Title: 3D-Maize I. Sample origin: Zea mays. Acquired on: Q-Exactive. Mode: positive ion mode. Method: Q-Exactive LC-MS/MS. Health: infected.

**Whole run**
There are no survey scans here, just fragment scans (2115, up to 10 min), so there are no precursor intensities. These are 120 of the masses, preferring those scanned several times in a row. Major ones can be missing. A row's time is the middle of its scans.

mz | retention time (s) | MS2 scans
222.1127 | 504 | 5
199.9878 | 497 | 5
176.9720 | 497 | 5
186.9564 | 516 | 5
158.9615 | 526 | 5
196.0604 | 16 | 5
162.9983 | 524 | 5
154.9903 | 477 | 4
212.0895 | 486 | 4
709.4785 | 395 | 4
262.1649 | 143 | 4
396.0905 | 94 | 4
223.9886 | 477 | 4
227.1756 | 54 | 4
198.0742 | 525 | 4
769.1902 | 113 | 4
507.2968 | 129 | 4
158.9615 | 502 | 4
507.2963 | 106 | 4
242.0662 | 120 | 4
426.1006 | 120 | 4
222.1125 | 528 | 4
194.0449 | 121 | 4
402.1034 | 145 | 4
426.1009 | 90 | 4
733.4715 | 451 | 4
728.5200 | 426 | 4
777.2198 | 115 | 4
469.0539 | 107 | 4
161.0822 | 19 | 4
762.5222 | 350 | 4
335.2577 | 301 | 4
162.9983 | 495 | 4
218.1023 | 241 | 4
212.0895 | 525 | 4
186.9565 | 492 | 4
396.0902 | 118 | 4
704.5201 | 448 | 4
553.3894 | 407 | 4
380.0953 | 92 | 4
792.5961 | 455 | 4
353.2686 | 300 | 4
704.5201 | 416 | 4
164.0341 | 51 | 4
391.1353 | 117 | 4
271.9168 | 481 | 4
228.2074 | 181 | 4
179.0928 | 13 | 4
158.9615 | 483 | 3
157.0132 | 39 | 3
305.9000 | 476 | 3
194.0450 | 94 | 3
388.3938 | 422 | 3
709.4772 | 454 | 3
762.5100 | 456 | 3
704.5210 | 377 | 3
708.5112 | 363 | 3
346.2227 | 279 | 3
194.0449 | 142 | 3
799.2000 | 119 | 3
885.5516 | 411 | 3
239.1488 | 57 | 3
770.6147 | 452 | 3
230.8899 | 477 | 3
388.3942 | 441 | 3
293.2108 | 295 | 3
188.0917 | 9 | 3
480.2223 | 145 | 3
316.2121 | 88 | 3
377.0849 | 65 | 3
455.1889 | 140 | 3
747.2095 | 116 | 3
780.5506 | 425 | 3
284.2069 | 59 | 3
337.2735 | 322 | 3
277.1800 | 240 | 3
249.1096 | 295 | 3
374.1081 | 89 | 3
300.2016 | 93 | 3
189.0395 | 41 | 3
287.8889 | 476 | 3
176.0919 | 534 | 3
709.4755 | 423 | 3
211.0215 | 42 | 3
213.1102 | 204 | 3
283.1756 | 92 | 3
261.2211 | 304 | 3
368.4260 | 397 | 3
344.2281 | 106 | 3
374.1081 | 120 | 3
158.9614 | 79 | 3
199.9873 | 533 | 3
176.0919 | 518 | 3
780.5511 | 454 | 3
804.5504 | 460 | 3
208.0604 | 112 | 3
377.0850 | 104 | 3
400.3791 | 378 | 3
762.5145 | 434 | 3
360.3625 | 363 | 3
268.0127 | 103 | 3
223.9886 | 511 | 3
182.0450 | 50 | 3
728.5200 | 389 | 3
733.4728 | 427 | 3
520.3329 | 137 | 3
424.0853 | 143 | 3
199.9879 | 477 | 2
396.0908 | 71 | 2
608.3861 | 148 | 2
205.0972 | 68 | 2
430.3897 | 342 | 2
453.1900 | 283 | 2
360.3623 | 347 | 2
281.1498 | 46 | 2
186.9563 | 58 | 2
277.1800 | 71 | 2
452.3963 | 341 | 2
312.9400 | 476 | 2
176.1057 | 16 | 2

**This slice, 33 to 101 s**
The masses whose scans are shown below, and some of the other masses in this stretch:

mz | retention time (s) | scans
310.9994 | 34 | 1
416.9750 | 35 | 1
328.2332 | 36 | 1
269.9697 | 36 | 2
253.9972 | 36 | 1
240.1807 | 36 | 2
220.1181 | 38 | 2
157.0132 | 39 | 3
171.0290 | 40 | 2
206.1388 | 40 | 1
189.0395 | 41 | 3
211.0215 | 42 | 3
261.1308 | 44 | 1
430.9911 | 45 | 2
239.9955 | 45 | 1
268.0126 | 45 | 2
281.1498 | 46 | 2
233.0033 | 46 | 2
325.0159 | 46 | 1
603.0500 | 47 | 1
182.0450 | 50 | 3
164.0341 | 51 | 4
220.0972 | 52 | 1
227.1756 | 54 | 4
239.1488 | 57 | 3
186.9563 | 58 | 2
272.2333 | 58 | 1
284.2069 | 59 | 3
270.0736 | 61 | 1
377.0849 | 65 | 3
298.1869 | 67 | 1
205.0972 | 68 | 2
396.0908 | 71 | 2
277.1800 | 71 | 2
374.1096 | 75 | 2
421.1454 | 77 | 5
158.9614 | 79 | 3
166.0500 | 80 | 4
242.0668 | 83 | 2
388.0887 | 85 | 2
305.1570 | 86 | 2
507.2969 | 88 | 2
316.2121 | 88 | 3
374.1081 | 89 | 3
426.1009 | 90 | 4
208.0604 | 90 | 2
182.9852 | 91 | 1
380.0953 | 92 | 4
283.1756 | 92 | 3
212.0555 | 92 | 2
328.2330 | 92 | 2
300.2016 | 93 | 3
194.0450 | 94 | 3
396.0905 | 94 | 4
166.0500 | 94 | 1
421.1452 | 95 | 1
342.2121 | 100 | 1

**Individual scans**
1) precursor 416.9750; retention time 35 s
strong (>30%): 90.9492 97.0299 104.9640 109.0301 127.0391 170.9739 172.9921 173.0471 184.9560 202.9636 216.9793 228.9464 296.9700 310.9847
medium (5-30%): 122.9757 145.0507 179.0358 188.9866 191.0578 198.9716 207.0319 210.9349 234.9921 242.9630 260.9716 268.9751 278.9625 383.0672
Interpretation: Reads as inorganic or metal-containing ion. Confidence 0.80.

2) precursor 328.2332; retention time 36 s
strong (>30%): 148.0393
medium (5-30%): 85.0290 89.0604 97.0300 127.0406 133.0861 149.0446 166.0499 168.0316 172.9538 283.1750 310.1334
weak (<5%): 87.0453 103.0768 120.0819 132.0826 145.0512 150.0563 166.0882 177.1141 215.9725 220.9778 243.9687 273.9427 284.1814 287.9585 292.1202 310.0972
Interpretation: Tentative composition C14H34NO7+. A better scan would help confirm this.

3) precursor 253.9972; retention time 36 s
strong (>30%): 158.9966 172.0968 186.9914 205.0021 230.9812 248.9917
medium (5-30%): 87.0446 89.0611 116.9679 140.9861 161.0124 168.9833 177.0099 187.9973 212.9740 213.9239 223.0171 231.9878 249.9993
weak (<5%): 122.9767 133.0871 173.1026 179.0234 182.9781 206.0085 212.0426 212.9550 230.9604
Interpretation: Reads as metal adduct ion. Confidence 0.85.

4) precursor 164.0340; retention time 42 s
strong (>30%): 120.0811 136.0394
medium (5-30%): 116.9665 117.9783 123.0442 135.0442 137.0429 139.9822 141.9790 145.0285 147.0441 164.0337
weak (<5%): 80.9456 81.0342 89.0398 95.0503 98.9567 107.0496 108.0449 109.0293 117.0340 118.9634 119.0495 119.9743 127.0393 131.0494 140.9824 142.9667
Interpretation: The ion is C8H6NO3+. A better scan would help confirm this. Confidence 0.97.
Candidates for C8H5NO3 [M+H]+, with the chance of each: 6-hydroxy-1,3-benzoxazole-2-carbaldehyde, O=Cc1nc2ccc(O)cc2o1 22%; 5-hydroxy-1,3-benzoxazole-2-carbaldehyde, O=Cc1nc2cc(O)ccc2o1 11%; something else 67%
Peaks: 136.0394 = C7H6NO2+ (CO lost); 164.0337 = C8H6NO3+ precursor

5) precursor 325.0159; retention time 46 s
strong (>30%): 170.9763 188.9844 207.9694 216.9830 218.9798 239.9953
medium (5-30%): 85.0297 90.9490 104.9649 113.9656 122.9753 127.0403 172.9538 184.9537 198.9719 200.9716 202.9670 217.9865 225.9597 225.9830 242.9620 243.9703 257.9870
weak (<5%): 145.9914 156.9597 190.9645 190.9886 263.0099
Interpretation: Reads as inorganic or metal-containing ion. Confidence 0.80.

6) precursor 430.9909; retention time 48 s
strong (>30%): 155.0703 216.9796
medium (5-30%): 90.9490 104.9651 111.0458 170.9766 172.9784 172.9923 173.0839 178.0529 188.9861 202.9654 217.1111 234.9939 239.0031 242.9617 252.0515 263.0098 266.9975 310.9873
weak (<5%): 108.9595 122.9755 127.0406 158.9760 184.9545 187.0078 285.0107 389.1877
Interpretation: Tentative formulas, best first: C15H16BrN2O6S+, score 0.16. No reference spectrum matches.

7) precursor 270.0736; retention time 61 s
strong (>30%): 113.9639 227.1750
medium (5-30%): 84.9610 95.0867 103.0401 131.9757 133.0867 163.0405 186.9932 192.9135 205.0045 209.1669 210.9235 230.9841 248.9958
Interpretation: Tentative composition C10H17KNO5+. This ion alone may not settle the call. Some main peaks are unassigned, so the spectrum may be mixed.

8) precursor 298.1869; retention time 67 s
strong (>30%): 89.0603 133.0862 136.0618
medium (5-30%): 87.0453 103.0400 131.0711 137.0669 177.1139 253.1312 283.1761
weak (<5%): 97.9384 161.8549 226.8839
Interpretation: Tentative composition C12H28NO7+. This spectrum alone may not be enough to confirm it.

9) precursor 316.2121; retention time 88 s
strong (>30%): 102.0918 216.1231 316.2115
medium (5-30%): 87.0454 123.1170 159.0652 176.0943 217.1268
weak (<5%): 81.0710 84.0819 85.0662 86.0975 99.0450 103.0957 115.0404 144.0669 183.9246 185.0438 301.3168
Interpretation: [M+H]+ of C16H29NO5; a weak lead is COC(=O)CCC(=O)OCCN1C(C)(C)CC(O)CC1(C)C or something close to it. A better scan would help confirm this. Confidence 0.52.
Candidates for C16H29NO5 [M+H]+, with the chance of each: COC(=O)CCC(=O)OCCN1C(C)(C)CC(O)CC1(C)C 29%; C=C(CC(=O)OC)OOCCN1C(C)(C)CC(O)CC1(C)C 6%; COC(=O)CCC(=O)OCCN1C(C)(C)CCC(O)C1(C)C 4%; COC(=O)CCC(=O)OC1CC(C)(C)N(CCO)C(C)(C)C1 (in silico) 3%; something else 58%
Peaks: 81.0710 = C6H9+; 84.0819 = C5H10N+; 102.0918 = C5H12NO+; 123.1170 = C9H15+; 144.0669 = C6H10NO3+; 159.0652 = C7H11O4+; 216.1231 = C10H18NO4+; 316.2115 = C16H30NO5+ precursor

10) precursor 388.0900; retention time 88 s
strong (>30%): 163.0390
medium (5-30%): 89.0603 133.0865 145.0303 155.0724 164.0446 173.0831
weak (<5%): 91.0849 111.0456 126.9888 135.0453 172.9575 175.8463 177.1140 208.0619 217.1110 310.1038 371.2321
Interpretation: Likely formula C15H14O11 ([M+NH4]+, ion C15H18NO11+). Confidence 0.89.
Candidates for C15H14O11 [M+NH4]+, with the chance of each: 2-O-Caffeoylhydroxycitric acid, O=C(O)CC(O)(C(=O)O)C(OC(=O)C=Cc1ccc(O)c(O)c1)C(=O)O 23%; something else 77%
Peaks: 89.0603 = C4H9O2+; 133.0865 = C6H13O3+; 155.0724 = C11H9N+•; 163.0390 = C9H7O3+

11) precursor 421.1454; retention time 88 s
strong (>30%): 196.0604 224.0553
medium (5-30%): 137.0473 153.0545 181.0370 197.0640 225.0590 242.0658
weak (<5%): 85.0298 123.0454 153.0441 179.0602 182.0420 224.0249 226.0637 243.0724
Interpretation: Likely COc1ccc2c(c1OC)OC(OC1OC(CO)C(O)C(O)C1O)C(=O)N2O or a close isomer (C16H21NO11, [M+NH4]+). Confidence 0.72.
Peaks: 153.0545 = C8H9O3+; 181.0370 = C8H7NO4+•; 196.0604 = C9H10NO4+; 224.0553 = C10H10NO5+; 242.0658 = C10H12NO6+

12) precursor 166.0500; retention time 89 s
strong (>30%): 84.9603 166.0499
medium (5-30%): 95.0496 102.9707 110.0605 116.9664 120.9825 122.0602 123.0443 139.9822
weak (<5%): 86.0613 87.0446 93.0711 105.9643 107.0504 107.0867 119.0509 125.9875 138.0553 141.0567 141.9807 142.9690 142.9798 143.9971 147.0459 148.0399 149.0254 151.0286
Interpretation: The ion is C8H8NO3+. Possibly formed in the source.

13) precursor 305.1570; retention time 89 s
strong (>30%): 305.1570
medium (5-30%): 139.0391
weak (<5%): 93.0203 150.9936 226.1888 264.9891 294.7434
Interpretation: Likely Hexaethylene glycol, OCCOCCOCCOCCOCCOCCO (C12H26O7, [M+Na]+). Confidence 0.88. Class: Organooxygen compounds. This ion alone may not settle the call.
Peaks: 139.0391 = C7H7O3+; 305.1570 = C12H26NaO7+ precursor

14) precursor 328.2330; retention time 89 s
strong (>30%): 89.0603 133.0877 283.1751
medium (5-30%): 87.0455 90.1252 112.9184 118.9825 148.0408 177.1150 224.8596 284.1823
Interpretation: Tentative composition C14H34NO7+. A better scan would help confirm this. Confidence 0.81.
Peaks: 89.0603 = C4H9O2+; 177.1150 = C11H15NO+•; 283.1751 = C12H27O7+ (C2H7N lost)

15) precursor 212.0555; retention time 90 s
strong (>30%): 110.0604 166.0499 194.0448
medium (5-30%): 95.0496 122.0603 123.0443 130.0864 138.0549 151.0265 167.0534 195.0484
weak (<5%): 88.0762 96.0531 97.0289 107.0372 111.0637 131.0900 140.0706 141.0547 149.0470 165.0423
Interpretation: Likely DIMBOA, COc1ccc2c(c1)OC(O)C(=O)N2O (C9H9NO5, [M+H]+). Confidence 0.79.
Candidates for C9H9NO5 [M+H]+, with the chance of each: DIMBOA, COc1ccc2c(c1)OC(O)C(=O)N2O 79%; something else 21%
Peaks: 95.0496 = C6H7O+; 110.0604 = C6H8NO+; 122.0603 = C7H8NO+ (C2H2O4 lost); 123.0443 = C7H7O2+ (C2H3NO3 lost); 138.0549 = C7H8NO2+ (C2H2O3 lost); 166.0499 = C8H8NO3+ (CH2O2 lost); 194.0448 = C9H8NO4+ (H2O lost)

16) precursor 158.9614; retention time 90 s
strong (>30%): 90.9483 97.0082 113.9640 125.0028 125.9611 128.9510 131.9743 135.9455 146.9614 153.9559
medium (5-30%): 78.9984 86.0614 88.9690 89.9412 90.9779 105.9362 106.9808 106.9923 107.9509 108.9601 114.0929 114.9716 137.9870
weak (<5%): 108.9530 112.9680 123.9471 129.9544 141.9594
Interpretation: Reads as salt cluster ion. Confidence 0.80.

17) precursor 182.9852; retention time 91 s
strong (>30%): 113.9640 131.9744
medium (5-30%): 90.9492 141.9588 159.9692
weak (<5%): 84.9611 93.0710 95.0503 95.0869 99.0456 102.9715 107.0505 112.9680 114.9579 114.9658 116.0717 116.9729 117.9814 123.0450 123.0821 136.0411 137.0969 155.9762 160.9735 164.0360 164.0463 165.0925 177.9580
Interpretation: Reads as inorganic or metal-containing ion. Confidence 0.80.

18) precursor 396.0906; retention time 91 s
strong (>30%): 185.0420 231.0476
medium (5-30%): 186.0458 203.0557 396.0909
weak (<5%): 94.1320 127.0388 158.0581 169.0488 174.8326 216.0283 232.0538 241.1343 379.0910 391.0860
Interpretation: Likely DIMBOA + O-Hex, COc1ccc2c(c1)OC(OC1OC(CO)C(O)C(O)C1O)C(=O)N2O or a close isomer (C15H19NO10, [M+Na]+). Confidence 0.84.
Peaks: 185.0420 = C6H10NaO5+; 203.0557 = C8H11O6+; 231.0476 = C7H12NaO7+; 396.0909 = C15H19NNaO10+ precursor

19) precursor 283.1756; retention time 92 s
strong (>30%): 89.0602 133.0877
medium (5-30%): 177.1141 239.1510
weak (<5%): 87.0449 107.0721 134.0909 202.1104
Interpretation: Neutral formula C12H26O7 ([M+H]+); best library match Hexaethylene glycol, SMILES OCCOCCOCCOCCOCCOCCO.
Peaks: 87.0449 = C4H7O2+; 89.0602 = C4H9O2+ (piece *CCOCCO)

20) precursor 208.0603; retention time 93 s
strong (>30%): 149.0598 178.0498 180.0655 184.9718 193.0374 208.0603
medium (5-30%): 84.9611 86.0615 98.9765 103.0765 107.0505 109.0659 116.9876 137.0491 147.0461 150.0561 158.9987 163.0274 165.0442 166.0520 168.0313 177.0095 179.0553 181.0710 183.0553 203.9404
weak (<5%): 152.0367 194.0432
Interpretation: The ion is C10H10NO4+. A better scan would help confirm this. Confidence 0.94.
Peaks: 109.0659 = C7H9O+ (C3HNO3 lost); 149.0598 = C9H9O2+ (CHNO2 lost); 150.0561 = C8H8NO2+ (C2H2O2 lost); 163.0274 = C8H5NO3+•; 178.0498 = C9H8NO3+ (CH2O lost); 180.0655 = C9H10NO3+ (CO lost); 193.0374 = C9H7NO4+•; 208.0603 = C10H10NO4+ precursor

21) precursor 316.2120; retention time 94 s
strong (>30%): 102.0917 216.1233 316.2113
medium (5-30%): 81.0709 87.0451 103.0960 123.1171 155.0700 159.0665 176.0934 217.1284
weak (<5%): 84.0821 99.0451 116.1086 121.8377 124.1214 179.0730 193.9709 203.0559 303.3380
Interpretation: [M+H]+ of C16H29NO5; best candidate, uncertain: COC(=O)CCC(=O)OCCN1C(C)(C)CC(O)CC1(C)C. Confidence 0.60.
Candidates for C16H29NO5 [M+H]+, with the chance of each: COC(=O)CCC(=O)OCCN1C(C)(C)CC(O)CC1(C)C 60%; C=C(CC(=O)OC)OOCCN1C(C)(C)CC(O)CC1(C)C 7%; COC(=O)CCC(=O)OCCN1C(C)(C)CCC(O)C1(C)C 5%; something else 28%
Peaks: 81.0709 = C6H9+; 87.0451 = C4H7O2+; 102.0917 = C5H12NO+; 123.1171 = C9H15+; 155.0700 = C8H11O3+; 159.0665 = C7H11O4+; 216.1233 = C10H18NO4+; 316.2113 = C16H30NO5+ precursor

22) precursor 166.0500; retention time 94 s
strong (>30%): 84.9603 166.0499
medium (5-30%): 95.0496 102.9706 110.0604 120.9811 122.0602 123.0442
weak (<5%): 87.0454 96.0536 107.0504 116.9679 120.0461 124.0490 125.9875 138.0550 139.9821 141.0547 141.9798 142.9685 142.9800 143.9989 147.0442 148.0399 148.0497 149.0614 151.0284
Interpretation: The ion is C8H8NO3+. Possibly formed in the source.

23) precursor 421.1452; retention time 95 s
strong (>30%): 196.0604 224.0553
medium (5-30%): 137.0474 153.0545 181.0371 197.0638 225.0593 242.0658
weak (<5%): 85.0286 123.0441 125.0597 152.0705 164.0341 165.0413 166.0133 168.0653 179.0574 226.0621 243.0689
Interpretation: Likely COc1ccc2c(c1OC)OC(OC1OC(CO)C(O)C(O)C1O)C(=O)N2O or a close isomer (C16H21NO11, [M+NH4]+). Confidence 0.72. Class: Organooxygen compounds.
Peaks: 153.0545 = C8H9O3+; 181.0371 = C8H7NO4+•; 196.0604 = C9H10NO4+; 224.0553 = C10H10NO5+; 242.0658 = C10H12NO6+

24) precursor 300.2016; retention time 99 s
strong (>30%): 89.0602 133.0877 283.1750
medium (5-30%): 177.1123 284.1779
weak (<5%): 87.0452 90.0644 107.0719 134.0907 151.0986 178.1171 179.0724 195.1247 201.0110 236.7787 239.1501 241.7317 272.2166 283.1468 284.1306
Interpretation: Comes out with scan 19, and together they fit one molecule, C12H26O7, as [M+H]+ there and [M+NH4]+ here. That would make the ion C12H30NO7+.
Peaks: 89.0602 = C4H9O2+; 283.1750 = C12H27O7+ (NH3 lost)

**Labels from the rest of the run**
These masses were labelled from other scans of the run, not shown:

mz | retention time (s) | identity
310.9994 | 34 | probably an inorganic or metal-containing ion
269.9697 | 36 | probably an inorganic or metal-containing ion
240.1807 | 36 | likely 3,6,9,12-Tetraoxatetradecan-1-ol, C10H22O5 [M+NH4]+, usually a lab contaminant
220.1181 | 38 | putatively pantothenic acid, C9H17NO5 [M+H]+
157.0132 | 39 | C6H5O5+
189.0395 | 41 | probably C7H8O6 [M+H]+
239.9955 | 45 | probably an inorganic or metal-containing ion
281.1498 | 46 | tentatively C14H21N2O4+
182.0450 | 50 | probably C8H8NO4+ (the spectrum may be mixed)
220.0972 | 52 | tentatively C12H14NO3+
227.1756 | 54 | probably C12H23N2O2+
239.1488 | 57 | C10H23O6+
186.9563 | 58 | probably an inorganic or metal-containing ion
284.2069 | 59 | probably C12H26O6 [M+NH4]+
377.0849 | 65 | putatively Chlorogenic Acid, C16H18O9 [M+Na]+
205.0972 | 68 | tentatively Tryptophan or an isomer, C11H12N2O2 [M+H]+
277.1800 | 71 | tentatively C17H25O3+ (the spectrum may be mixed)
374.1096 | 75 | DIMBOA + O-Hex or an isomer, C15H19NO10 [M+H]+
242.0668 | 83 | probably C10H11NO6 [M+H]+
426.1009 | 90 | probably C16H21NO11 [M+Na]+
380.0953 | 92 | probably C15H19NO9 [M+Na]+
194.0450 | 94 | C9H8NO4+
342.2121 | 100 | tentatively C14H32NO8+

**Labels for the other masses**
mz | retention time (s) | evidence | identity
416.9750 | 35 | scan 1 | probably an inorganic or metal-containing ion
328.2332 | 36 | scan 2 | tentatively C14H34NO7+
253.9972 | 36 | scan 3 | probably a metal adduct ion
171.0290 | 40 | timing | probably [M+H-H2O]+ of the molecule that gives 189.0395 (C7H8O6)
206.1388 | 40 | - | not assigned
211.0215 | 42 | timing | probably [M+Na]+ of the molecule that gives 189.0395 (C7H8O6)
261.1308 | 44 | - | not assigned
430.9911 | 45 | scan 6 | not assigned
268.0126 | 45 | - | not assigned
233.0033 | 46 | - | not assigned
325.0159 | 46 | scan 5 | probably an inorganic or metal-containing ion
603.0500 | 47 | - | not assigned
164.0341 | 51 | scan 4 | probably C8H6NO3+
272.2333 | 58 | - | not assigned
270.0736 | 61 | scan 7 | tentatively C10H17KNO5+ (the spectrum may be mixed)
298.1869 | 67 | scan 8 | tentatively C12H28NO7+
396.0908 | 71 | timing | probably [M+Na]+ of the molecule that gives 374.1096 (DIMBOA + O-Hex or an isomer)
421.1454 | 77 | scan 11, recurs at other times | likely COc1ccc2c(c1OC)OC(OC1OC(CO)C(O)C(O)C1O)C(=O)N2O or an isomer, C16H21NO11 [M+NH4]+ (perhaps background, or a peak's tail)
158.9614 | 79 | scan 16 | probably a salt cluster ion
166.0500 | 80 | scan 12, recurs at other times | probably C8H8NO3+ (perhaps background, or a peak's tail)
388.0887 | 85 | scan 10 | probably C15H14O11 [M+NH4]+
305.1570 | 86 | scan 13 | likely Hexaethylene glycol, C12H26O7 [M+Na]+, usually a lab contaminant
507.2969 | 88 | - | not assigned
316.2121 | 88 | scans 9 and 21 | tentatively COC(=O)CCC(=O)OCCN1C(C)(C)CC(O)CC1(C)C or an isomer, C16H29NO5 [M+H]+, usually a lab contaminant
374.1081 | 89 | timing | probably [M+H]+ of the molecule that gives 396.0905 (likely DIMBOA + O-Hex or an isomer)
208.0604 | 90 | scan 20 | probably C10H10NO4+
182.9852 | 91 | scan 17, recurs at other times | probably an inorganic or metal-containing ion (perhaps background, or a peak's tail)
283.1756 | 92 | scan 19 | putatively Hexaethylene glycol, C12H26O7 [M+H]+, usually a lab contaminant
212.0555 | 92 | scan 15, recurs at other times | likely DIMBOA, C9H9NO5 [M+H]+ (perhaps background, or a peak's tail)
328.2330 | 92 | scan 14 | tentatively C14H34NO7+
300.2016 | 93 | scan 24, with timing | probably [M+NH4]+ of the molecule that gives 283.1756 (putatively Hexaethylene glycol), usually a lab contaminant
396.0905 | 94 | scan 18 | likely DIMBOA + O-Hex or an isomer, C15H19NO10 [M+Na]+
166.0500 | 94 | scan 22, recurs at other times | probably C8H8NO3+ (perhaps background, or a peak's tail)
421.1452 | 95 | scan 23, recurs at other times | likely COc1ccc2c(c1OC)OC(OC1OC(CO)C(O)C(O)C1O)C(=O)N2O or an isomer, C16H21NO11 [M+NH4]+ (perhaps background, or a peak's tail)

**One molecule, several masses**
- At 41 s, 3 masses probably come from one molecule, C7H8O6: 189.0395 [M+H]+, 211.0215 [M+Na]+ and 171.0290 [M+H-H2O]+.
- At 75 s, 2 masses probably come from one molecule, DIMBOA + O-Hex or an isomer (C15H19NO10): 374.1096 [M+H]+ and 396.0908 [M+Na]+.
- At 92 s, 2 masses probably come from one molecule, putatively Hexaethylene glycol (C12H26O7), usually a lab contaminant: 283.1756 [M+H]+ and 300.2016 [M+NH4]+.
- At 94 s, 2 masses probably come from one molecule, likely DIMBOA + O-Hex or an isomer (C15H19NO10): 396.0905 [M+Na]+ and 374.1081 [M+H]+.